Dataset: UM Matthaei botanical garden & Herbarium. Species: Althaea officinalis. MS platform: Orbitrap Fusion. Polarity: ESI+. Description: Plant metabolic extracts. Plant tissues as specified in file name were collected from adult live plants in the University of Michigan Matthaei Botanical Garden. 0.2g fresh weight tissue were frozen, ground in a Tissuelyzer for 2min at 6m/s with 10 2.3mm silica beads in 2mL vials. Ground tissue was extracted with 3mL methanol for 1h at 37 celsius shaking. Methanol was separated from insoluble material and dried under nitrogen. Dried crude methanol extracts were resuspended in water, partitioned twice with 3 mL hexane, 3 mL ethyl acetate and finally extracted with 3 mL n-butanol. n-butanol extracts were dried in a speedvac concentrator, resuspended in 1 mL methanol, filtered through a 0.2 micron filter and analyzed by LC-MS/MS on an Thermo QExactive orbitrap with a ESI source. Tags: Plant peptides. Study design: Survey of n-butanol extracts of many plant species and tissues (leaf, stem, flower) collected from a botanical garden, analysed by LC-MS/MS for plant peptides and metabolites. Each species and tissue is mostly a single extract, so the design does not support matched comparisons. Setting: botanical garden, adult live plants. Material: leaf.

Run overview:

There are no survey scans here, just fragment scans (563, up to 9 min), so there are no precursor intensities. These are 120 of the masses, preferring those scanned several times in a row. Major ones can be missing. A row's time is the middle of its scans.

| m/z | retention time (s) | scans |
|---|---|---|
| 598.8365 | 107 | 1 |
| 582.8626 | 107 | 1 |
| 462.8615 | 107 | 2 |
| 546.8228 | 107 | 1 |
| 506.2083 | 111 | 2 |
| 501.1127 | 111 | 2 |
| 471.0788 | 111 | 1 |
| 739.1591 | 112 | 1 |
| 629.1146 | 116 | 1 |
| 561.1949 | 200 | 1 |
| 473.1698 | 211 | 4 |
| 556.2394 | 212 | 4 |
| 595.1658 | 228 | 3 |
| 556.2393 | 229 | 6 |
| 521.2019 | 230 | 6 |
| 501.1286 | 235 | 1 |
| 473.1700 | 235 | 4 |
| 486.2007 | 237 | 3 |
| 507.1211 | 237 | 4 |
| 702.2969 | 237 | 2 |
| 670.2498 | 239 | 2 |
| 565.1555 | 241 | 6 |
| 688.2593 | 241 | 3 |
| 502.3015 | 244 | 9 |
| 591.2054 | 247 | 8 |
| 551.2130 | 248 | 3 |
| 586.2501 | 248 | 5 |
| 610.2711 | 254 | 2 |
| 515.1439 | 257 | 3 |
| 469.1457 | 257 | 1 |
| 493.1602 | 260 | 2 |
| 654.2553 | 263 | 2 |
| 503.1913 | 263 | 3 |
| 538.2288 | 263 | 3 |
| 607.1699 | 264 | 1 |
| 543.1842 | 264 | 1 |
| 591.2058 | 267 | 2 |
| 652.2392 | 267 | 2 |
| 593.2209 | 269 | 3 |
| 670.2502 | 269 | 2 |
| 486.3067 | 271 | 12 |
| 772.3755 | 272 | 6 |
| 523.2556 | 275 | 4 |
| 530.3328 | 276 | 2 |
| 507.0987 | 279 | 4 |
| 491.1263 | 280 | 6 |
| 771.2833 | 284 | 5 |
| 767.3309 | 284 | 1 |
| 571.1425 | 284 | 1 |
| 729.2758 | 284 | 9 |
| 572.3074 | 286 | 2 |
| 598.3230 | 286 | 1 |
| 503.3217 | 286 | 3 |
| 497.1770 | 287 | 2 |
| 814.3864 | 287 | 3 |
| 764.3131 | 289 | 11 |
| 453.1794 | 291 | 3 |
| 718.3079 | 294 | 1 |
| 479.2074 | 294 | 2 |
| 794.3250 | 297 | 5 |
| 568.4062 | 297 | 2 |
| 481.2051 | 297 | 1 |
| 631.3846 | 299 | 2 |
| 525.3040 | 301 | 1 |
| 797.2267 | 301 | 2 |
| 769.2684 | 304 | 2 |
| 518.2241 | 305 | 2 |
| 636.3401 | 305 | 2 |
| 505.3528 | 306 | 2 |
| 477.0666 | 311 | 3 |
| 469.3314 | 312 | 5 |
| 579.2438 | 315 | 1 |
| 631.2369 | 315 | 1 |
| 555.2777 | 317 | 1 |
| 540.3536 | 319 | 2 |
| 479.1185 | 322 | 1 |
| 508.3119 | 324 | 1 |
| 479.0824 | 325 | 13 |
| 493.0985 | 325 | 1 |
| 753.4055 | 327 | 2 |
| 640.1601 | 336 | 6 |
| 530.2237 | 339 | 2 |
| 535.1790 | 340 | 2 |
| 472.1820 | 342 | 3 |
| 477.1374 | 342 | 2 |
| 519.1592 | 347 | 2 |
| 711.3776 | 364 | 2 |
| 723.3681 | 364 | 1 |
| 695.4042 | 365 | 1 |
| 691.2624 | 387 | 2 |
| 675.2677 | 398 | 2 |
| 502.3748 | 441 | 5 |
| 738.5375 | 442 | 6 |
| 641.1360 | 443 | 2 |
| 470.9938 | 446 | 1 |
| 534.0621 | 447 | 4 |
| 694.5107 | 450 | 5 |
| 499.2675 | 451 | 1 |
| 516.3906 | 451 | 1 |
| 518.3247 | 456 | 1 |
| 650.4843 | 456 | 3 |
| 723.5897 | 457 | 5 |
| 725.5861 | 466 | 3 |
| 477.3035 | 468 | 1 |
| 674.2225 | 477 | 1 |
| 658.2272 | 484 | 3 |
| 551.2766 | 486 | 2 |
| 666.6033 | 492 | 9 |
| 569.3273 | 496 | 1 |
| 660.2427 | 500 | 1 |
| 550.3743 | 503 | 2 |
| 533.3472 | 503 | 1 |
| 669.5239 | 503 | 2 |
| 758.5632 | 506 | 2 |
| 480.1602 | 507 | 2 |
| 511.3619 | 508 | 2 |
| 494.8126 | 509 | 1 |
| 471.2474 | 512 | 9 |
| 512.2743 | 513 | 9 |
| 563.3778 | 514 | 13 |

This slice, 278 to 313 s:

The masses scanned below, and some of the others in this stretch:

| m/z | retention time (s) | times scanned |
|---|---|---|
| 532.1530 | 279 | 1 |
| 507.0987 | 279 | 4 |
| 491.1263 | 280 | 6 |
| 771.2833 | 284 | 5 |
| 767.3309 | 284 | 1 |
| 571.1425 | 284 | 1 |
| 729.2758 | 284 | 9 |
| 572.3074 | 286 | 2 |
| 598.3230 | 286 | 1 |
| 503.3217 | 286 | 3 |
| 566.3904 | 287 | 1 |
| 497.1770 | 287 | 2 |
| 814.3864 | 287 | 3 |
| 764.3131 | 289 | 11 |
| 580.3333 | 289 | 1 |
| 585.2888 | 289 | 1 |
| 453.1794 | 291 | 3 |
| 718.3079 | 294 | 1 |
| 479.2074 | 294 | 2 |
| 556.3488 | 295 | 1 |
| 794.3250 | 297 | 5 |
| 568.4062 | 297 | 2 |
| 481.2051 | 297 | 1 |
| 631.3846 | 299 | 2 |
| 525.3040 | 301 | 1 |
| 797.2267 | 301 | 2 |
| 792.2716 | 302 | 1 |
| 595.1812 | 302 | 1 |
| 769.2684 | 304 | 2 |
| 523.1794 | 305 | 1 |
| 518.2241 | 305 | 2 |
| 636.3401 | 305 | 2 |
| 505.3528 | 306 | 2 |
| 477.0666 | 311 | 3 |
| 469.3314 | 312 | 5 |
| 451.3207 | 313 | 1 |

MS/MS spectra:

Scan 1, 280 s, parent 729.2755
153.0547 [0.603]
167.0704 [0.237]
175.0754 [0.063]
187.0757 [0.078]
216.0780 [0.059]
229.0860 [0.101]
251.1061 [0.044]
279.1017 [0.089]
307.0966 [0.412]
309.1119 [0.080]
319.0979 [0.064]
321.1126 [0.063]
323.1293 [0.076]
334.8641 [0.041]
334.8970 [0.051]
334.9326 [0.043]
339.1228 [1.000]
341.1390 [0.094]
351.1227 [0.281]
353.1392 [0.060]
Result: Composition C37H45O15+; not identified further. Confidence 0.92.
Peak assignments: m/z 153.0547 C8H9O3+; m/z 167.0704 C9H11O3+; m/z 175.0754 C11H11O2+; m/z 187.0757 C12H11O2+; m/z 229.0860 C14H13O3+; m/z 251.1061 C17H15O2+; m/z 279.1017 C18H15O3+; m/z 307.0966 C19H15O4+; m/z 309.1119 C19H17O4+; m/z 319.0979 C20H15O4+; m/z 321.1126 C20H17O4+; m/z 323.1293 C20H19O4+; m/z 339.1228 C20H19O5+; m/z 341.1390 C20H21O5+; m/z 351.1227 C21H19O5+; m/z 353.1392 C21H21O5+

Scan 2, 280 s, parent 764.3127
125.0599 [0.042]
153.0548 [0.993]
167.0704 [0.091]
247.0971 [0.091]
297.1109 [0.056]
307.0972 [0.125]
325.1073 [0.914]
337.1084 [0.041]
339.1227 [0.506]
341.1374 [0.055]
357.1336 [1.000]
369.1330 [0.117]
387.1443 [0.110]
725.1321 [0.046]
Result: C37H50NO16+; most likely C37H46O16 as [M+NH4]+. No structure assigned. Confidence 0.98. Likely class: 2-arylbenzofuran flavonoids.
Peak assignments: m/z 125.0599 C7H9O2+; m/z 153.0548 C8H9O3+; m/z 167.0704 C9H11O3+; m/z 247.0971 C14H15O4+; m/z 297.1109 C18H17O4+; m/z 307.0972 C19H15O4+; m/z 325.1073 C19H17O5+; m/z 337.1084 C20H17O5+; m/z 339.1227 C20H19O5+; m/z 341.1374 C20H21O5+; m/z 357.1336 C20H21O6+; m/z 369.1330 C21H21O6+; m/z 387.1443 C21H23O7+
Candidates for C37H46O16 [M+NH4]+, with the chance of each: 13% COc1cc(C(O)C(CO)Oc2c(OC)cc(C3Oc4c(OC)cc(C=CCO)cc4C3COC3OC(CO)C(O)C(O)C3O)cc2OC)ccc1O; 3% COc1cc(C(O)C(CO)Oc2c(OC)cc(C3Oc4c(OC)cc(C=CCO)cc4C3CO)cc2OC)ccc1OC1OC(CO)C(O)C(O)C1O (in silico); 84% not listed

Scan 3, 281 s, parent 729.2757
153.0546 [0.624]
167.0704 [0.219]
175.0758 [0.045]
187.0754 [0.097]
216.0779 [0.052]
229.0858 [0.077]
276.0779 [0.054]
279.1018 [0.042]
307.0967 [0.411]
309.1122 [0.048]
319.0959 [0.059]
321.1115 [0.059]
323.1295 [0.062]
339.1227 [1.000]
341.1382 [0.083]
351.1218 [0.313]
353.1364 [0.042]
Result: Appears at about the same time as scan 2, and together they fit one molecule, C37H46O16, as [M+NH4]+ there and [M+H-H2O]+ here. The ion is then C37H45O15+.
Peak assignments: m/z 153.0546 C8H9O3+; m/z 167.0704 C9H11O3+; m/z 175.0758 C11H11O2+; m/z 187.0754 C12H11O2+; m/z 229.0858 C14H13O3+; m/z 279.1018 C18H15O3+; m/z 307.0967 C19H15O4+; m/z 309.1122 C19H17O4+; m/z 319.0959 C20H15O4+; m/z 321.1115 C20H17O4+; m/z 323.1295 C20H19O4+; m/z 339.1227 C20H19O5+; m/z 341.1382 C20H21O5+; m/z 351.1218 C21H19O5+

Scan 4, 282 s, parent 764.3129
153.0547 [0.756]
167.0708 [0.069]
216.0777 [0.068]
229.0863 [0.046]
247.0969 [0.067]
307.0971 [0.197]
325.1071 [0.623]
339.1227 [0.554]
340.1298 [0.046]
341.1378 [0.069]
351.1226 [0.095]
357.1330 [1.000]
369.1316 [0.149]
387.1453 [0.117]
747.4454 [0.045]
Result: C37H50NO16+; most likely C37H46O16 as [M+NH4]+. No structure assigned. Confidence 0.98. Likely class: 2-arylbenzofuran flavonoids.
Peak assignments: m/z 153.0547 C8H9O3+; m/z 167.0708 C9H11O3+; m/z 229.0863 C14H13O3+; m/z 247.0969 C14H15O4+; m/z 307.0971 C19H15O4+; m/z 325.1071 C19H17O5+; m/z 339.1227 C20H19O5+; m/z 341.1378 C20H21O5+; m/z 351.1226 C21H19O5+; m/z 357.1330 C20H21O6+; m/z 387.1453 C21H23O7+
Candidates for C37H46O16 [M+NH4]+, with the chance of each: 13% COc1cc(C(O)C(CO)Oc2c(OC)cc(C3Oc4c(OC)cc(C=CCO)cc4C3COC3OC(CO)C(O)C(O)C3O)cc2OC)ccc1O; 3% COc1cc(C(O)C(CO)Oc2c(OC)cc(C3Oc4c(OC)cc(C=CCO)cc4C3CO)cc2OC)ccc1OC1OC(CO)C(O)C(O)C1O (in silico); 84% not listed

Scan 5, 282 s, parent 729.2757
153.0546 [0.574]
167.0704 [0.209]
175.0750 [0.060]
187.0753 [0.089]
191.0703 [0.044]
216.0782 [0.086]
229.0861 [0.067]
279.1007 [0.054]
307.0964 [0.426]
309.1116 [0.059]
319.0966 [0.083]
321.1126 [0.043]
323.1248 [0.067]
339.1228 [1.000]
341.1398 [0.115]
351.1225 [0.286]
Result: Comes out with scan 2, and together they fit one molecule, C37H46O16, as [M+NH4]+ there and [M+H-H2O]+ here. That would make the ion C37H45O15+.
Peak assignments: m/z 153.0546 C8H9O3+; m/z 167.0704 C9H11O3+; m/z 175.0750 C11H11O2+; m/z 187.0753 C12H11O2+; m/z 191.0703 C11H11O3+; m/z 229.0861 C14H13O3+; m/z 279.1007 C18H15O3+; m/z 307.0964 C19H15O4+; m/z 309.1116 C19H17O4+; m/z 319.0966 C20H15O4+; m/z 321.1126 C20H17O4+; m/z 339.1228 C20H19O5+; m/z 341.1398 C20H21O5+; m/z 351.1225 C21H19O5+

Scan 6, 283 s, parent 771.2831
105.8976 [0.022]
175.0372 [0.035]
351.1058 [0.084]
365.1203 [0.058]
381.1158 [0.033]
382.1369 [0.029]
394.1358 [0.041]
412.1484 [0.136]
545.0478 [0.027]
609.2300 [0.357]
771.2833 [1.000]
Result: C37H48NaO16+; most likely C37H48O16 as [M+Na]+. No structure assigned. Confidence 0.97.
Peak assignments: m/z 175.0372 C8H8NaO3+; m/z 351.1058 C15H20NaO8+; m/z 365.1203 C16H22NaO8+; m/z 381.1158 C16H22NaO9+; m/z 394.1358 C30H18O+•; m/z 609.2300 C31H38NaO11+; m/z 771.2833 precursor
Candidates for C37H48O16 [M+Na]+, with the chance of each: 13% COc1cc(C(O)C(CO)Oc2c(OC)cc(C3Oc4c(OC)cc(CCCO)cc4C3CO)cc2OC)ccc1OC1OC(CO)C(O)C(O)C1O (in silico); 7% COc1cc(CC2COC(c3cc(OC)c(OC(CO)C(O)c4ccc(OC5OC(CO)C(O)C(O)C5O)c(OC)c4)c(OC)c3)C2CO)ccc1O (in silico); 80% not listed

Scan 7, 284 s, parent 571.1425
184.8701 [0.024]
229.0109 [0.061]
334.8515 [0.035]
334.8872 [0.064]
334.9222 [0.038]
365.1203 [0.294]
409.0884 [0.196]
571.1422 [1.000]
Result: C26H28NaO13+; most likely C26H28O13 as [M+Na]+. No structure assigned. Confidence 0.97.
Peak assignments: m/z 229.0109 C10H6NaO5+; m/z 365.1203 C16H22NaO8+; m/z 409.0884 C20H18NaO8+; m/z 571.1422 precursor

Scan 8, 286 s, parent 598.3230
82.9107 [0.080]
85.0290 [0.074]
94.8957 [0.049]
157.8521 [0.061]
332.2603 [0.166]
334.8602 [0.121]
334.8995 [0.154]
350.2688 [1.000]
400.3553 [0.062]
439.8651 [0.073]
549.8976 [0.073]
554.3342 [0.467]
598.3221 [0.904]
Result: Mass differences fit CO2 to 554.3342. By mass alone: 85.0290 C4H5O2+. Tentative formulas, best first: C30H48NO11+ 0.33.

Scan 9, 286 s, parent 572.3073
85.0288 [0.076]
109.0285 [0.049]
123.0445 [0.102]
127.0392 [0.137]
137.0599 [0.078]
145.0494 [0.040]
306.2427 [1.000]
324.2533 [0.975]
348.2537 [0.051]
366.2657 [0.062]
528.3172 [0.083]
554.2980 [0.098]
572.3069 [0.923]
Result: C28H46NO11+; most likely C28H45NO11 as [M+H]+. No structure assigned. Confidence 0.95.
Peak assignments: m/z 85.0288 C4H5O2+; m/z 109.0285 C6H5O2+; m/z 123.0445 C7H7O2+; m/z 127.0392 C6H7O3+; m/z 137.0599 C8H9O2+; m/z 145.0494 C6H9O4+; m/z 306.2427 C19H32NO2+; m/z 324.2533 C19H34NO3+; m/z 348.2537 C21H34NO3+; m/z 366.2657 C21H36NO4+; m/z 528.3172 C27H46NO9+ loss of CO2; m/z 554.2980 C28H44NO10+ loss of H2O; m/z 572.3069 precursor

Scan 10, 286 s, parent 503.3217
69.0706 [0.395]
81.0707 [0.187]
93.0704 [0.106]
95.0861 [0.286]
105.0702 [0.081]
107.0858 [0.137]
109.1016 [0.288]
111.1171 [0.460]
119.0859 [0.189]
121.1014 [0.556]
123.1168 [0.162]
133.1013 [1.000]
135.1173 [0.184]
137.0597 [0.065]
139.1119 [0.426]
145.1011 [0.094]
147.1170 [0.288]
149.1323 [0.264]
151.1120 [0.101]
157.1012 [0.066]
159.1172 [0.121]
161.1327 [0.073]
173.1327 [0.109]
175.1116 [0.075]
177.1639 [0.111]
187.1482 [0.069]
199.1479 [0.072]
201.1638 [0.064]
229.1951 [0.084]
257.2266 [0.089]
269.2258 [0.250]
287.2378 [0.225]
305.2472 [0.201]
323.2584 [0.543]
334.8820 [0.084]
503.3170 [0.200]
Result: Best ion formula, uncertain: C26H47O9+. Confidence 0.76.
Peak assignments: m/z 69.0706 C5H9+; m/z 81.0707 C6H9+; m/z 93.0704 C7H9+; m/z 95.0861 C7H11+; m/z 105.0702 C8H9+; m/z 107.0858 C8H11+; m/z 109.1016 C8H13+; m/z 111.1171 C8H15+; m/z 119.0859 C9H11+; m/z 121.1014 C9H13+; m/z 123.1168 C9H15+; m/z 133.1013 C10H13+; m/z 135.1173 C10H15+; m/z 137.0597 C8H9O2+; m/z 139.1119 C9H15O+; m/z 145.1011 C11H13+; m/z 147.1170 C11H15+; m/z 149.1323 C11H17+; m/z 151.1120 C10H15O+; m/z 157.1012 C12H13+; m/z 159.1172 C12H15+; m/z 161.1327 C12H17+; m/z 173.1327 C13H17+; m/z 175.1116 C12H15O+; m/z 177.1639 C13H21+; m/z 187.1482 C14H19+; m/z 199.1479 C15H19+; m/z 201.1638 C15H21+; m/z 229.1951 C17H25+; m/z 257.2266 C19H29+; m/z 269.2258 C20H29+; m/z 305.2472 C20H33O2+; m/z 323.2584 C20H35O3+; m/z 503.3170 precursor

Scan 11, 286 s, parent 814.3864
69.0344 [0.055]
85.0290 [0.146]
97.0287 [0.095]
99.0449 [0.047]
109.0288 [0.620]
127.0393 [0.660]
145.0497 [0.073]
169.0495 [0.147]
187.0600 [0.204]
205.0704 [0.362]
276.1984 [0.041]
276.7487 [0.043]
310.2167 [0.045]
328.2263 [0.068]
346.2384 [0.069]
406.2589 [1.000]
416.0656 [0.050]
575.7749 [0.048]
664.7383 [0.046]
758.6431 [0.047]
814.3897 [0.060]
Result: Best ion formula, uncertain: C39H60NO17+. Confidence 0.75.
Peak assignments: m/z 69.0344 C4H5O+; m/z 85.0290 C4H5O2+; m/z 97.0287 C5H5O2+; m/z 99.0449 C5H7O2+; m/z 109.0288 C6H5O2+; m/z 127.0393 C6H7O3+; m/z 145.0497 C6H9O4+; m/z 169.0495 C8H9O4+; m/z 187.0600 C8H11O5+; m/z 205.0704 C8H13O6+; m/z 310.2167 C21H28NO+; m/z 328.2263 C21H30NO2+; m/z 346.2384 C21H32NO3+; m/z 406.2589 C23H36NO5+; m/z 416.0656 C12H18NO15+; m/z 814.3897 precursor

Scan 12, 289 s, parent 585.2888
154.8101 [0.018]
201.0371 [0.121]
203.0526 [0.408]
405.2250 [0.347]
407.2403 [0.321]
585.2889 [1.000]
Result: C27H46NaO12+; most likely C27H46O12 as [M+Na]+. No structure assigned. Confidence 0.99.
Peak assignments: m/z 201.0371 C6H10NaO6+; m/z 203.0526 C6H12NaO6+; m/z 405.2250 C21H34NaO6+; m/z 407.2403 C21H36NaO6+; m/z 585.2889 precursor

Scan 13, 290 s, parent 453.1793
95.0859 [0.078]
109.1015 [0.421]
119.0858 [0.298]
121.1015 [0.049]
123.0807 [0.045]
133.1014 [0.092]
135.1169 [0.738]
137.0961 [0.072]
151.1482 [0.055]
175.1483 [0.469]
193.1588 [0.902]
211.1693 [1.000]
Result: Composition C19H33O10S+; not identified further. Confidence 1.00.
Peak assignments: m/z 95.0859 C7H11+; m/z 109.1015 C8H13+; m/z 119.0858 C9H11+; m/z 121.1015 C9H13+; m/z 123.0807 C8H11O+; m/z 133.1014 C10H13+; m/z 135.1169 C10H15+; m/z 137.0961 C9H13O+; m/z 151.1482 C11H19+; m/z 175.1483 C13H19+; m/z 193.1588 C13H21O+; m/z 211.1693 C13H23O2+

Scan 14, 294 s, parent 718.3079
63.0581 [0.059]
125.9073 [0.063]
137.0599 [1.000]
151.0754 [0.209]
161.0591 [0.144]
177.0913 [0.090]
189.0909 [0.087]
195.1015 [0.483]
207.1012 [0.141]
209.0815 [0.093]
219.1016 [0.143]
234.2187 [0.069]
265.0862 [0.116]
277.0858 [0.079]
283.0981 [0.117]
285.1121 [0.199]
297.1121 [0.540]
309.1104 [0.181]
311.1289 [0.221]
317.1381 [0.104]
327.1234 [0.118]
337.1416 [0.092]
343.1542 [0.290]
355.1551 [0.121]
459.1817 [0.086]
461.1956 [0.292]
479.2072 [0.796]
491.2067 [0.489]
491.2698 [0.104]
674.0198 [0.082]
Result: C36H48NO14+; most likely C36H44O14 as [M+NH4]+. No structure assigned. Confidence 0.97.
Peak assignments: m/z 137.0599 C8H9O2+; m/z 151.0754 C9H11O2+; m/z 161.0591 C10H9O2+; m/z 177.0913 C11H13O2+; m/z 189.0909 C12H13O2+; m/z 195.1015 C11H15O3+; m/z 207.1012 C12H15O3+; m/z 209.0815 C11H13O4+; m/z 219.1016 C13H15O3+; m/z 265.0862 C17H13O3+; m/z 277.0858 C18H13O3+; m/z 283.0981 C17H15O4+; m/z 285.1121 C17H17O4+; m/z 297.1121 C18H17O4+; m/z 311.1289 C19H19O4+; m/z 317.1381 C18H21O5+; m/z 327.1234 C19H19O5+; m/z 343.1542 C20H23O5+; m/z 355.1551 C21H23O5+; m/z 461.1956 C28H29O6+; m/z 479.2072 C28H31O7+; m/z 491.2067 C29H31O7+

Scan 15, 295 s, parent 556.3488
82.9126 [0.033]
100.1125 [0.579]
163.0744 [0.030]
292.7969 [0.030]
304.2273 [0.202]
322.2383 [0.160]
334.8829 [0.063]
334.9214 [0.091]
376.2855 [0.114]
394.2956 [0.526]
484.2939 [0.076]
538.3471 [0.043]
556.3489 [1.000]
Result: Mass differences fit C6H10O5 to 394.2956, C6H12O6 to 376.2855. By mass alone: 100.1125 C6H14N+.

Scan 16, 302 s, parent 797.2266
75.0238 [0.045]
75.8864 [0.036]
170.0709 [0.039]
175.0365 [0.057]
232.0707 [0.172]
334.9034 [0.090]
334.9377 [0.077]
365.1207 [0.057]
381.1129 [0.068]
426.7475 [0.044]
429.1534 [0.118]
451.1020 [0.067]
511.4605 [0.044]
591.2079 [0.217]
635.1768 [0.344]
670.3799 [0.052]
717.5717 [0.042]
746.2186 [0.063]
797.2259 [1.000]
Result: Mass differences fit C6H10O5 to 635.1768. By mass alone: 170.0709 C10H8N3+.

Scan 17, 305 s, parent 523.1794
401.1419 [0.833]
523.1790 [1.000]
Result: C23H32NaO12+; most likely C23H32O12 as [M+Na]+. No structure assigned. Confidence 0.99.
Peak assignments: m/z 401.1419 C16H26NaO10+; m/z 523.1790 precursor

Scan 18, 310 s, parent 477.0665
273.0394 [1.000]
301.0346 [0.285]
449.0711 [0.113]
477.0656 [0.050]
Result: Composition C21H17O13+; not identified further. Confidence 0.93.
Peak assignments: m/z 273.0394 C14H9O6+; m/z 301.0346 C15H9O7+; m/z 449.0711 C20H17O12+ loss of CO; m/z 477.0656 precursor

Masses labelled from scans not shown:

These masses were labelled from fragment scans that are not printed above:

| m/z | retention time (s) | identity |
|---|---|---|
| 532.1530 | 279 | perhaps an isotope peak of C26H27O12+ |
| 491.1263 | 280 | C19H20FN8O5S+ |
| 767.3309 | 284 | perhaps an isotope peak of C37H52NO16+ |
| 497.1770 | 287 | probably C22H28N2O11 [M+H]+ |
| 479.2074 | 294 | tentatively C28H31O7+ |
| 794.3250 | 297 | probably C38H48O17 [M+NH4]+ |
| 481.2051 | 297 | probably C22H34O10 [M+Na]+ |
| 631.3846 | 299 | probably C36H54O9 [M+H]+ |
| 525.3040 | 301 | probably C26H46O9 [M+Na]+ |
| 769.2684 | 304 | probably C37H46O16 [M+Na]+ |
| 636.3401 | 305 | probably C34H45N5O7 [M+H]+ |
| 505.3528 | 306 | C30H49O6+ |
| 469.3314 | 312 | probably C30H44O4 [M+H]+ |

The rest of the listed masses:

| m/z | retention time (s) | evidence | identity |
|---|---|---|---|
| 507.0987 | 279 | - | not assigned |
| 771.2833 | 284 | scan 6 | probably C37H48O16 [M+Na]+ |
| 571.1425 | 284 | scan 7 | probably C26H28O13 [M+Na]+ |
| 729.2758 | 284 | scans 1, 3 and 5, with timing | probably [M+H-H2O]+ of the molecule that gives 764.3131 (C37H46O16) |
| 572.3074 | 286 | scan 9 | probably C28H45NO11 [M+H]+ |
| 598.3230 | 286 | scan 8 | not assigned |
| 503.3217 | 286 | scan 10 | tentatively C26H47O9+ |
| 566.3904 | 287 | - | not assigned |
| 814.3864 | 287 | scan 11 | tentatively C39H60NO17+ |
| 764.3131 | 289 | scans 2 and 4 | probably C37H46O16 [M+NH4]+ |
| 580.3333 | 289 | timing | probably [M+NH4]+ of the molecule that gives 585.2888 (C27H46O12) |
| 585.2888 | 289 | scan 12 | probably C27H46O12 [M+Na]+ |
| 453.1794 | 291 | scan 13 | C19H33O10S+ |
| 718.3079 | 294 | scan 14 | probably C36H44O14 [M+NH4]+ |
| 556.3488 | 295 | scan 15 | not assigned |
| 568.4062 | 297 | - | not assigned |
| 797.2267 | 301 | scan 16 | not assigned |
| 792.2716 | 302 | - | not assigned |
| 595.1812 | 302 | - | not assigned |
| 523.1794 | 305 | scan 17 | probably C23H32O12 [M+Na]+ |
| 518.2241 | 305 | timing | probably [M+NH4]+ of the molecule that gives 523.1794 (C23H32O12) |
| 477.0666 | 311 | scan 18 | C21H17O13+ |
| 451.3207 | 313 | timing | probably [M+H-H2O]+ of the molecule that gives 469.3314 (C30H44O4) |

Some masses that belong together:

- At 289 s, 2 masses probably come from one molecule, C37H46O16: 764.3131 [M+NH4]+ and 729.2758 [M+H-H2O]+.
- At 289 s, 2 masses probably come from one molecule, C27H46O12: 585.2888 [M+Na]+ and 580.3333 [M+NH4]+.
- At 305 s, 2 masses probably come from one molecule, C23H32O12: 523.1794 [M+Na]+ and 518.2241 [M+NH4]+.
- At 312 s, 2 masses probably come from one molecule, C30H44O4: 469.3314 [M+H]+ and 451.3207 [M+H-H2O]+.